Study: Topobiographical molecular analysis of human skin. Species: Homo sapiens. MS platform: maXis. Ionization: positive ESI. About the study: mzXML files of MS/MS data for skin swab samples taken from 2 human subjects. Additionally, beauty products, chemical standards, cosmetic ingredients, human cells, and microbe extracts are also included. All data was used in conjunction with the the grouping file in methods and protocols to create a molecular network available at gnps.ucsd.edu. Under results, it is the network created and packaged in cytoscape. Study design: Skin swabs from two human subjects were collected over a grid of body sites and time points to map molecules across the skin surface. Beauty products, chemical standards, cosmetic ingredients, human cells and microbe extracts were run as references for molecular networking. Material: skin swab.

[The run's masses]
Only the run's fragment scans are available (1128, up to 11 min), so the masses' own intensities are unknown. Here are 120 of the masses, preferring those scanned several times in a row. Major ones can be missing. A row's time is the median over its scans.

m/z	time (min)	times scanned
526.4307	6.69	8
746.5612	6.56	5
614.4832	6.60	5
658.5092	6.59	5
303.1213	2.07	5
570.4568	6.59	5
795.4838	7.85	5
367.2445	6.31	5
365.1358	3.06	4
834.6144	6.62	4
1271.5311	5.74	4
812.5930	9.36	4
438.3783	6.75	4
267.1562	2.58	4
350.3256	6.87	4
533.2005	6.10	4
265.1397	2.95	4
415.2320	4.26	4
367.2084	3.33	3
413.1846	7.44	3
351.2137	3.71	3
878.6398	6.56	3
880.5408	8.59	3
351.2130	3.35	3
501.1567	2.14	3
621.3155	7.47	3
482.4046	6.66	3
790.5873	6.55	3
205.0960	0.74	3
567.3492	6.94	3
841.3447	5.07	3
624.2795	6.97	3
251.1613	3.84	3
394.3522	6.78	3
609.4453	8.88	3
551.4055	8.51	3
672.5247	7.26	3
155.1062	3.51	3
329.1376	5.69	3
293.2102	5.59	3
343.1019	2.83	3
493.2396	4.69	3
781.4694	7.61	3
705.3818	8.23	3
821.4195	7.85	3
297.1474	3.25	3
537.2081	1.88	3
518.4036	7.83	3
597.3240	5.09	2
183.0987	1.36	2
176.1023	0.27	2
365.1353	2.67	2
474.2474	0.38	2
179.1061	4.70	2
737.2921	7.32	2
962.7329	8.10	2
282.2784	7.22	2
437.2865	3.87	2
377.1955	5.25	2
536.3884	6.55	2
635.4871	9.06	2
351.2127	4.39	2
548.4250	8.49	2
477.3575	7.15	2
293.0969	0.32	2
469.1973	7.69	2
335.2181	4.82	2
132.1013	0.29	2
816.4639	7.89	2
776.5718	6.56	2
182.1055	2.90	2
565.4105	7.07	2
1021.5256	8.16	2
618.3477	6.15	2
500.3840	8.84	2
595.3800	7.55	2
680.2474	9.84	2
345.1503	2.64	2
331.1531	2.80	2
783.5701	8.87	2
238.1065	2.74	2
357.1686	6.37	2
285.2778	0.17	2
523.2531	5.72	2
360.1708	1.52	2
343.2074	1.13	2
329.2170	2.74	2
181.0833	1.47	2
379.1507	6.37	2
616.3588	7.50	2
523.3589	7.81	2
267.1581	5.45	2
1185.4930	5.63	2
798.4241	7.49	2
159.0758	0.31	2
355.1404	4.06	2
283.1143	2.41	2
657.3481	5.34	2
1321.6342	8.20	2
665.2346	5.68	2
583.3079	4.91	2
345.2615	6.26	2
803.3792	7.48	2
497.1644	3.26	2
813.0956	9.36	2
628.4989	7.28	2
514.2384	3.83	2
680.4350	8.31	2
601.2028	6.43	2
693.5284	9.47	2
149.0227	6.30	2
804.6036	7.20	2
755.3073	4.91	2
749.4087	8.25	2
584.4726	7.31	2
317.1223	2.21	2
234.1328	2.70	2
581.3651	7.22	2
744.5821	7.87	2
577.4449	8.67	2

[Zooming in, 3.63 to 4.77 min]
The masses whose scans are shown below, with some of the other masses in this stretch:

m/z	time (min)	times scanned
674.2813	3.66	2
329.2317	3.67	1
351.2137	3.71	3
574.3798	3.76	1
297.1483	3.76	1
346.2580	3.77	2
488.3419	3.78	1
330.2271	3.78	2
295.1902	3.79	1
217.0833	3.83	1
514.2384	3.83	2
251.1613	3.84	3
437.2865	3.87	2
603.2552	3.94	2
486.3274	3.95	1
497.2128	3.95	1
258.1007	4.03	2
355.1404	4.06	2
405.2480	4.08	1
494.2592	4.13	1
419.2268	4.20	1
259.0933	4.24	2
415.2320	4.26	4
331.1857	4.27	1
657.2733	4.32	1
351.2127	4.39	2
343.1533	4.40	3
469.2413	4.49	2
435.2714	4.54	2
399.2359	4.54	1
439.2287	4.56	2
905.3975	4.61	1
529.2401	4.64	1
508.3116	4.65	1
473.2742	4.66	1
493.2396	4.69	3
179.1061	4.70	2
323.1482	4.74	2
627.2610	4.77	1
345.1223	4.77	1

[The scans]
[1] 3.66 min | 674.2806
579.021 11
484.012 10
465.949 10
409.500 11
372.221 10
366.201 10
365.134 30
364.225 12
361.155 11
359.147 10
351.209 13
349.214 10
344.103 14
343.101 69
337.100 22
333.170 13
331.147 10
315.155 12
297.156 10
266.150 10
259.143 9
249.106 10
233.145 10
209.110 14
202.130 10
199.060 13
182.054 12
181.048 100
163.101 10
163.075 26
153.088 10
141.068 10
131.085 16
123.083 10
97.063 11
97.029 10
Best ion formula, uncertain: C34H44NO13+.
Assigned peaks: 97.029 C5H5O2+ | 97.063 C6H9O+ | 131.085 C10H11+ | 141.068 C11H9+ | 163.075 C10H11O2+ | 181.048 C9H9O4+ | 199.060 C9H11O5+ | 315.155 C19H23O4+ | 331.147 C26H19+ | 343.101 C15H19O9+ | 349.214 C24H29O2+ | 351.209 C27H27+ | 359.147 C20H23O6+ | 361.155 C27H21O+ | 364.225 C24H30NO2+ | 372.221 C15H34NO9+

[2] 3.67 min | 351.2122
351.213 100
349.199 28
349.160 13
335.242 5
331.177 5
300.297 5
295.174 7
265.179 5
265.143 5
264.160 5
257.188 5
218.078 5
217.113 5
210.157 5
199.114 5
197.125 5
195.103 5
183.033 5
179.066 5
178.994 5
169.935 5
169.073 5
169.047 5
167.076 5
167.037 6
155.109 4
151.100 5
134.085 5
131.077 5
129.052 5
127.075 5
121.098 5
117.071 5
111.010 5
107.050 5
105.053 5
Best ion formula, uncertain: C18H32NaO5+. This ion alone may not settle the call.

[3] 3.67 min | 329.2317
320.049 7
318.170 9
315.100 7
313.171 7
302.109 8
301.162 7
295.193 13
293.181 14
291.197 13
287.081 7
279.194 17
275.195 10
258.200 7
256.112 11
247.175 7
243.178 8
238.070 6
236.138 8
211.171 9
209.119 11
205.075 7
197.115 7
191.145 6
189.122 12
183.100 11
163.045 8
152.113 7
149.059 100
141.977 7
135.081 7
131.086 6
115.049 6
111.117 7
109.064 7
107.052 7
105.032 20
Best ion formula, uncertain: C18H33O5+. A better scan would help confirm this.
Assigned peaks: 105.032 C7H5O+ | 109.064 C7H9O+ | 111.117 C8H15+ | 131.086 C10H11+ | 135.081 C9H11O+ | 149.059 C9H9O2+ | 183.100 C10H15O3+ (loss of C8H18O2) | 197.115 C11H17O3+ (loss of C7H16O2) | 279.194 C17H27O3+

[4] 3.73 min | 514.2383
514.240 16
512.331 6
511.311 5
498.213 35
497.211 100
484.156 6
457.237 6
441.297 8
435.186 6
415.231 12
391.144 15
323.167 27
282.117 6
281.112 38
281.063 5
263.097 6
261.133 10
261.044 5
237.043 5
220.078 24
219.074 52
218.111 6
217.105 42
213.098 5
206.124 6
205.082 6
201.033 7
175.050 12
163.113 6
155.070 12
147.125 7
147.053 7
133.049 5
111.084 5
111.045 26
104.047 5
C23H36N3O10+; most likely C23H32N2O10 as [M+NH4]+. No structure assigned. A better scan would help confirm this.
Assigned peaks: 111.045 C6H7O2+ | 133.049 C5H9O4+ | 147.053 C8H7N2O+ | 155.070 C8H11O3+ | 175.050 C9H7N2O2+ | 205.082 C7H13N2O5+ | 217.105 C10H17O5+ | 219.074 C11H11N2O3+ | 261.133 C12H21O6+ | 281.112 C13H17N2O5+ | 323.167 C14H27O8+ (loss of C9H9N3O2) | 415.231 C21H35O8+ (loss of C2HN3O2) | 497.211 C23H33N2O10+ (loss of NH3) | 514.240 C23H36N3O10+ (precursor)

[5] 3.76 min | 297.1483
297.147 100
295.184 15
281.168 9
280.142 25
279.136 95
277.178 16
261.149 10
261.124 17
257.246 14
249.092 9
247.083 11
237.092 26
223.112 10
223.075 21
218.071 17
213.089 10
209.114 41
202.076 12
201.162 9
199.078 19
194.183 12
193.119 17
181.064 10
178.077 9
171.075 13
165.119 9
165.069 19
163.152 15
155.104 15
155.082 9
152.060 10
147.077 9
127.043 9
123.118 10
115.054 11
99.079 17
Best ion formula, uncertain: C19H21O3+.
Ranked candidates for C19H20O3 [M+H]+: Cryptotanshinone, CC1COC2=C1C(=O)C(=O)c1c2ccc2c1CCCC2(C)C, p=0.07 | acerogenin E, O=C1CCCCc2ccc(O)c(c2)-c2cc(ccc2O)CC1, p=0.05 | CC1CC2=C(O1)C(=O)c1c(ccc3c1CCCC3(C)C)C2=O, p=0.04 | something else, p=0.84
Assigned peaks: 99.079 C6H11O+ (loss of C13H10O2) | 115.054 C9H7+ (loss of C10H14O3) | 123.118 C9H15+ (loss of C10H6O3) | 155.104 C9H15O2+ (loss of C10H6O) | 165.069 C13H9+ (loss of C6H12O3) | 181.064 C13H9O+ (loss of C6H12O2) | 193.119 C12H17O2+ (loss of C7H4O) | 209.114 C12H17O3+ (loss of C7H4) | 213.089 C14H13O2+ (loss of C5H8O) | 223.075 C15H11O2+ (loss of C4H10O) | 223.112 C16H15O+ (loss of C3H6O2) | 237.092 C16H13O2+ (loss of C3H8O) | 249.092 C17H13O2+ | 261.124 C19H17O+ (loss of 2 H2O) | 279.136 C19H19O2+ (loss of H2O) | 297.147 C19H21O3+ (precursor)

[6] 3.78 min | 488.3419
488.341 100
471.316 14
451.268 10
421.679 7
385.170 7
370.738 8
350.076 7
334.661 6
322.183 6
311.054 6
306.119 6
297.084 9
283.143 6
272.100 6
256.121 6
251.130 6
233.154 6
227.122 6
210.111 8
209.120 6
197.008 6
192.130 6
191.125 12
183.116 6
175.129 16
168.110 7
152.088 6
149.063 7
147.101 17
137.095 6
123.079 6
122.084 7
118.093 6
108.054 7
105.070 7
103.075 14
Best ion formula, uncertain: C22H50NO10+. The call may need more than this one scan.

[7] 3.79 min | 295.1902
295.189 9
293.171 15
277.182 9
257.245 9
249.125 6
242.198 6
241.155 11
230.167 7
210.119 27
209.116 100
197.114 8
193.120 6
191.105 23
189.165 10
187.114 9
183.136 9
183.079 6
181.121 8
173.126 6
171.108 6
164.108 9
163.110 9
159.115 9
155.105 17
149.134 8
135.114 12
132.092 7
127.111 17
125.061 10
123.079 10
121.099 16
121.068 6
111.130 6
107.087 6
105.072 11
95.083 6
Best ion formula, uncertain: C17H27O4+. A better scan would help confirm this.
Assigned peaks: 107.087 C8H11+ (loss of C9H16O4) | 121.099 C9H13+ (loss of C8H14O4) | 123.079 C8H11O+ (loss of C9H16O3) | 127.111 C8H15O+ (loss of C9H12O3) | 155.105 C9H15O2+ (loss of C8H12O2) | 159.115 C12H15+ (loss of C5H12O4) | 163.110 C11H15O+ (loss of C6H12O3) | 181.121 C11H17O2+ (loss of C6H10O2) | 183.136 C11H19O2+ (loss of C6H8O2) | 189.165 C14H21+ (loss of C3H6O4) | 191.105 C12H15O2+ (loss of C5H12O2) | 193.120 C12H17O2+ (loss of C5H10O2) | 197.114 C11H17O3+ (loss of C6H10O) | 209.116 C12H17O3+ (loss of C5H10O) | 241.155 C17H21O+ (loss of 3 H2O) | 295.189 C17H27O4+ (precursor)

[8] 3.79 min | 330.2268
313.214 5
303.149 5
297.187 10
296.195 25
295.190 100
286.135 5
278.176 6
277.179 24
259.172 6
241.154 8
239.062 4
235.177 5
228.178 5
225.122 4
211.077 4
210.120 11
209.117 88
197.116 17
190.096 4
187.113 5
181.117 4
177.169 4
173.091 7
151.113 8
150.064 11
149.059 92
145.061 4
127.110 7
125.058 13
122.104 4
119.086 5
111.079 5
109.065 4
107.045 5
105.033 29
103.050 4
Best ion formula, uncertain: C17H32NO5+.
Assigned peaks: 105.033 C7H5O+ | 109.065 C7H9O+ | 111.079 C7H11O+ | 119.086 C9H11+ | 125.058 C7H9O2+ | 127.110 C8H15O+ | 149.059 C9H9O2+ | 197.116 C11H17O3+ (loss of C6H15NO2) | 241.154 C17H21O+ | 277.179 C17H25O3+ (loss of 2 H2O + NH3) | 278.176 C16H24NO3+ | 295.190 C17H27O4+ (loss of H2O + NH3)

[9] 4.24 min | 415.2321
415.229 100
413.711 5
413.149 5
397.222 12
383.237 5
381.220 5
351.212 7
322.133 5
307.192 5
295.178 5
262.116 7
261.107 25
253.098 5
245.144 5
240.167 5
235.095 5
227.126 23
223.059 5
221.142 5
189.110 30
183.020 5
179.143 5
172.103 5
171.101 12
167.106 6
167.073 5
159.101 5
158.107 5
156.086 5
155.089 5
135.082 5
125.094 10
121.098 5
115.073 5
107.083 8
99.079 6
Best ion formula, uncertain: C21H35O8+. This ion alone may not settle the call.
Assigned peaks: 99.079 C6H11O+ | 107.083 C8H11+ | 115.073 C6H11O2+ | 125.094 C8H13O+ | 135.082 C9H11O+ | 159.101 C8H15O3+ | 167.106 C10H15O2+ | 171.101 C9H15O3+ | 179.143 C12H19O+ | 189.110 C9H17O4+ | 223.059 C11H11O5+ | 227.126 C12H19O4+ (loss of C9H16O4) | 307.192 C18H27O4+ (loss of C3H8O4) | 351.212 C20H31O5+ (loss of CH2O2 + H2O) | 397.222 C21H33O7+ (loss of H2O) | 415.229 C21H35O8+ (precursor)

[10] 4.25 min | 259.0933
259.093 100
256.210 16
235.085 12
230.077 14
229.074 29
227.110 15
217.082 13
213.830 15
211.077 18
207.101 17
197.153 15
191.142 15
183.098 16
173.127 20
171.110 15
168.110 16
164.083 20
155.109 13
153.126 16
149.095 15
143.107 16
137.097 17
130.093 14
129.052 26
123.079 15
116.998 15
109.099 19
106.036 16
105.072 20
Best ion formula, uncertain: C13H16NaO4+. This ion alone may not settle the call. Some main peaks are unassigned, so the spectrum may be mixed.

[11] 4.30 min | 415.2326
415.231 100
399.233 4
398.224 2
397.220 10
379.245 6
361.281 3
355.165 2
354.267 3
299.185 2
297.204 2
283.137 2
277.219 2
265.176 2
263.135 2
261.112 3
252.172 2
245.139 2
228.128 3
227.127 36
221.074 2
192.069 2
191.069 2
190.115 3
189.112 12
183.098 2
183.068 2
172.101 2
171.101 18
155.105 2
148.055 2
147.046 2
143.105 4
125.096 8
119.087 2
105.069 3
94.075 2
Best ion formula, uncertain: C21H35O8+. May be an in-source fragment.
Assigned peaks: 105.069 C8H9+ | 125.096 C8H13O+ | 143.105 C8H15O2+ | 155.105 C9H15O2+ | 171.101 C9H15O3+ | 189.112 C9H17O4+ | 191.069 C11H11O3+ | 227.127 C12H19O4+ (loss of C9H16O4) | 245.139 C12H21O5+ (loss of C9H14O3) | 265.176 C16H25O3+ (loss of C5H10O5) | 283.137 C11H23O8+ (loss of C10H12) | 297.204 C17H29O4+ (loss of C4H6O4) | 299.185 C16H27O5+ (loss of C5H8O3) | 397.220 C21H33O7+ (loss of H2O) | 415.231 C21H35O8+ (precursor)

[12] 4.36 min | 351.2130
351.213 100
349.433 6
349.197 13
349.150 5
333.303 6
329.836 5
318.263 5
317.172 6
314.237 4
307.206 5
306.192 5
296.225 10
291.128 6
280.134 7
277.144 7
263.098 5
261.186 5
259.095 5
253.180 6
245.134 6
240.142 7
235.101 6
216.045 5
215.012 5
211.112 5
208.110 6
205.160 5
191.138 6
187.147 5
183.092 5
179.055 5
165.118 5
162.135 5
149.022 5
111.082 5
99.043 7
Best ion formula, uncertain: C18H32NaO5+. This ion alone may not settle the call.

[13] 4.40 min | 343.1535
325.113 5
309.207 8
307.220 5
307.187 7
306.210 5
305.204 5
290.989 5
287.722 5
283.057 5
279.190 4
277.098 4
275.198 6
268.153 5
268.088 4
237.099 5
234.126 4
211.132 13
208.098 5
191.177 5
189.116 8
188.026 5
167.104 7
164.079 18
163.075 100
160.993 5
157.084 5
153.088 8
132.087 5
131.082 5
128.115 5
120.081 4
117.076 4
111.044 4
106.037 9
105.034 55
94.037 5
[M+H]+ of C20H22O5; a weak lead is Di(propylene glycol) dibenzoate, CC(COCC(C)OC(=O)c1ccccc1)OC(=O)c1ccccc1 or something close to it.
Ranked candidates for C20H22O5 [M+H]+: Di(propylene glycol) dibenzoate, CC(COCC(C)OC(=O)c1ccccc1)OC(=O)c1ccccc1, p=0.41 | 2-(2-benzoyloxypropoxy)propyl benzoate, CC(COC(=O)c1ccccc1)OCC(C)OC(=O)c1ccccc1, p=0.22 | 3-(3-benzoyloxypropoxy)propyl benzoate, O=C(OCCCOCCCOC(=O)c1ccccc1)c1ccccc1, p=0.11 | something else, p=0.26
Assigned peaks: 105.034 C7H5O+ | 111.044 C6H7O2+ | 157.084 C8H13O3+ (loss of C12H10O2) | 163.075 C10H11O2+ (loss of C10H12O3) | 167.104 C10H15O2+ (loss of C10H8O3) | 211.132 C12H19O3+ (loss of C8H4O2)

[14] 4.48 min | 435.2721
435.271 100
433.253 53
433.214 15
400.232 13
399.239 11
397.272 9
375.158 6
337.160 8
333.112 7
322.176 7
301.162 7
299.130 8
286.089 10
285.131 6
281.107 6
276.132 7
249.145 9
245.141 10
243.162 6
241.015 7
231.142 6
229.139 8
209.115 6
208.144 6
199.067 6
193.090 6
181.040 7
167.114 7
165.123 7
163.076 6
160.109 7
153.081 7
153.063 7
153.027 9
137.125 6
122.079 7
Best ion formula, uncertain: C23H40NaO6+. This ion alone may not settle the call.

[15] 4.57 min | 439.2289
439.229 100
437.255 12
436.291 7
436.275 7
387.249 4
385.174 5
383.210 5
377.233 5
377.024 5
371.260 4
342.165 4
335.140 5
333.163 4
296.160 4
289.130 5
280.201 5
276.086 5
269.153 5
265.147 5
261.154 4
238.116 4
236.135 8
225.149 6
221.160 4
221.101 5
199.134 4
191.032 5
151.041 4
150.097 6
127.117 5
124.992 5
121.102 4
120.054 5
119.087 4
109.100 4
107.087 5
Best ion formula, uncertain: C21H36NaO8+. This ion alone may not settle the call.

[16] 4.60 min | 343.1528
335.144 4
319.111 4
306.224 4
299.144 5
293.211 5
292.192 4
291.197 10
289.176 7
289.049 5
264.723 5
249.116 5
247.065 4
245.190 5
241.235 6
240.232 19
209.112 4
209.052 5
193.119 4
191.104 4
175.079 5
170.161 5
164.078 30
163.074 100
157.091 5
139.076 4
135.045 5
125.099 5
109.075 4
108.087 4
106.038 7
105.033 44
[M+H]+ of C20H22O5; probably Di(propylene glycol) dibenzoate, CC(COCC(C)OC(=O)c1ccccc1)OC(=O)c1ccccc1 or a near isomer.
Ranked candidates for C20H22O5 [M+H]+: Di(propylene glycol) dibenzoate, CC(COCC(C)OC(=O)c1ccccc1)OC(=O)c1ccccc1, p=0.43 | 2-(2-benzoyloxypropoxy)propyl benzoate, CC(COC(=O)c1ccccc1)OCC(C)OC(=O)c1ccccc1, p=0.07 | 3-(3-benzoyloxypropoxy)propyl benzoate, O=C(OCCCOCCCOC(=O)c1ccccc1)c1ccccc1, p=0.07 | something else, p=0.43
Assigned peaks: 105.033 C7H5O+ | 135.045 C8H7O2+ | 139.076 C8H11O2+ | 163.074 C10H11O2+ (loss of C10H12O3) | 191.104 C12H15O2+ (loss of C8H8O3)

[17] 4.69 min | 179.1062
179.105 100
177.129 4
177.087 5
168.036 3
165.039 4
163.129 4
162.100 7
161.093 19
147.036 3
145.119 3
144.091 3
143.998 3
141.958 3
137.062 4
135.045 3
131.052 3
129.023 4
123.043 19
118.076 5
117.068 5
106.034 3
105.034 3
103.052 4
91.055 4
C11H15O2+; most likely C11H14O2 as [M+H]+. No structure assigned.
Ranked candidates for C11H14O2 [M+H]+: Butyl benzoate, CCCCOC(=O)c1ccccc1, p=0.32 | 2,2-dimethyl-5,8-dihydro-3H-chromen-4-one, CC1(C)CC(=O)C2=C(CC=CC2)O1, p=0.04 | 3,3-dimethyl-6-methylidene-2,7-dihydro-1-benzofuran-4-ol, C=C1C=C(O)C2=C(C1)OCC2(C)C, p=0.03 | something else, p=0.61
Assigned peaks: 91.055 C7H7+ (loss of C4H8O2) | 103.052 C8H7+ (loss of C3H8O2) | 105.034 C7H5O+ (loss of C4H10O) | 117.068 C9H9+ (loss of C2H6O2) | 123.043 C7H7O2+ (loss of C4H8) | 135.045 C8H7O2+ (loss of C3H8) | 161.093 C11H13O+ (loss of H2O) | 179.105 C11H15O2+ (precursor)

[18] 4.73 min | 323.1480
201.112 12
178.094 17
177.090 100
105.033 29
C17H23O6+; most likely C17H22O6 as [M+H]+. No structure assigned.
Assigned peaks: 105.033 C7H5O+ | 177.090 C11H13O2+ (loss of C6H10O4) | 201.112 C10H17O4+ (loss of C7H6O2)

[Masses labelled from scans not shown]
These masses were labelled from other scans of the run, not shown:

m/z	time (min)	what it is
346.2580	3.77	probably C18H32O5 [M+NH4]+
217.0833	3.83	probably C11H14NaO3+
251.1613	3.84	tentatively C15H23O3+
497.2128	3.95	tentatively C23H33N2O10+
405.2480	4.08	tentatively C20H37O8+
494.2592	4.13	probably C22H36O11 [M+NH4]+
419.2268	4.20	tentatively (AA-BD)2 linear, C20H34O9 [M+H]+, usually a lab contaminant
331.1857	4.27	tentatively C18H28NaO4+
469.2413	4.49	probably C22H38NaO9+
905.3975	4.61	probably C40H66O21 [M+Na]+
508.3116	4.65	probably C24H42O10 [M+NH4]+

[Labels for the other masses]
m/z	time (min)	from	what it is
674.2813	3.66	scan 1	tentatively C34H44NO13+
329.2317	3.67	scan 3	tentatively C18H33O5+
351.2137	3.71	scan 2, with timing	probably [M+Na]+ of the molecule that gives 346.2580 (C18H32O5)
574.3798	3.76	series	probably an ethoxylated polymer, one of a series 44.026 Da apart in neutral mass
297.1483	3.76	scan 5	tentatively C19H21O3+
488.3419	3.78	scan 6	tentatively C22H50NO10+
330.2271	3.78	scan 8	tentatively C17H32NO5+
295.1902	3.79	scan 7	tentatively C17H27O4+
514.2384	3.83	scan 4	probably C23H32N2O10 [M+NH4]+
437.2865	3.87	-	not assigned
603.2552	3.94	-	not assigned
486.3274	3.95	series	probably an ethoxylated polymer, one of a series 44.026 Da apart in neutral mass
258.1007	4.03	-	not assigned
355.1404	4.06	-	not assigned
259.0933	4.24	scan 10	tentatively C13H16NaO4+ (the spectrum may be mixed)
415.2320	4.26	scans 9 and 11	tentatively C21H35O8+
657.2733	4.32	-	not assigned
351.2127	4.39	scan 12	tentatively C18H32NaO5+
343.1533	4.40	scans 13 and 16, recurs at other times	likely Di(propylene glycol) dibenzoate or an isomer, C20H22O5 [M+H]+, usually a lab contaminant (perhaps background, or a peak's tail)
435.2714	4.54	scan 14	tentatively C23H40NaO6+
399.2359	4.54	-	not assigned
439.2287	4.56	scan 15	tentatively C21H36NaO8+
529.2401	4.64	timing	probably [M+K]+ of the molecule that gives 508.3116 (C24H42O10)
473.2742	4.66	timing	probably [M+H-H2O]+ of the molecule that gives 508.3116 (C24H42O10)
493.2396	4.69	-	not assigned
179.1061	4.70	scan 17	probably C11H14O2 [M+H]+
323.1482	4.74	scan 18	probably C17H22O6 [M+H]+
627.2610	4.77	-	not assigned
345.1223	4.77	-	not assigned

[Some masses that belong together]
- At 3.77 min, 2 masses probably come from one molecule, C18H32O5: 346.2580 [M+NH4]+ and 351.2137 [M+Na]+.
- At 4.65 min, 3 masses probably come from one molecule, C24H42O10: 508.3116 [M+NH4]+, 529.2401 [M+K]+ and 473.2742 [M+H-H2O]+.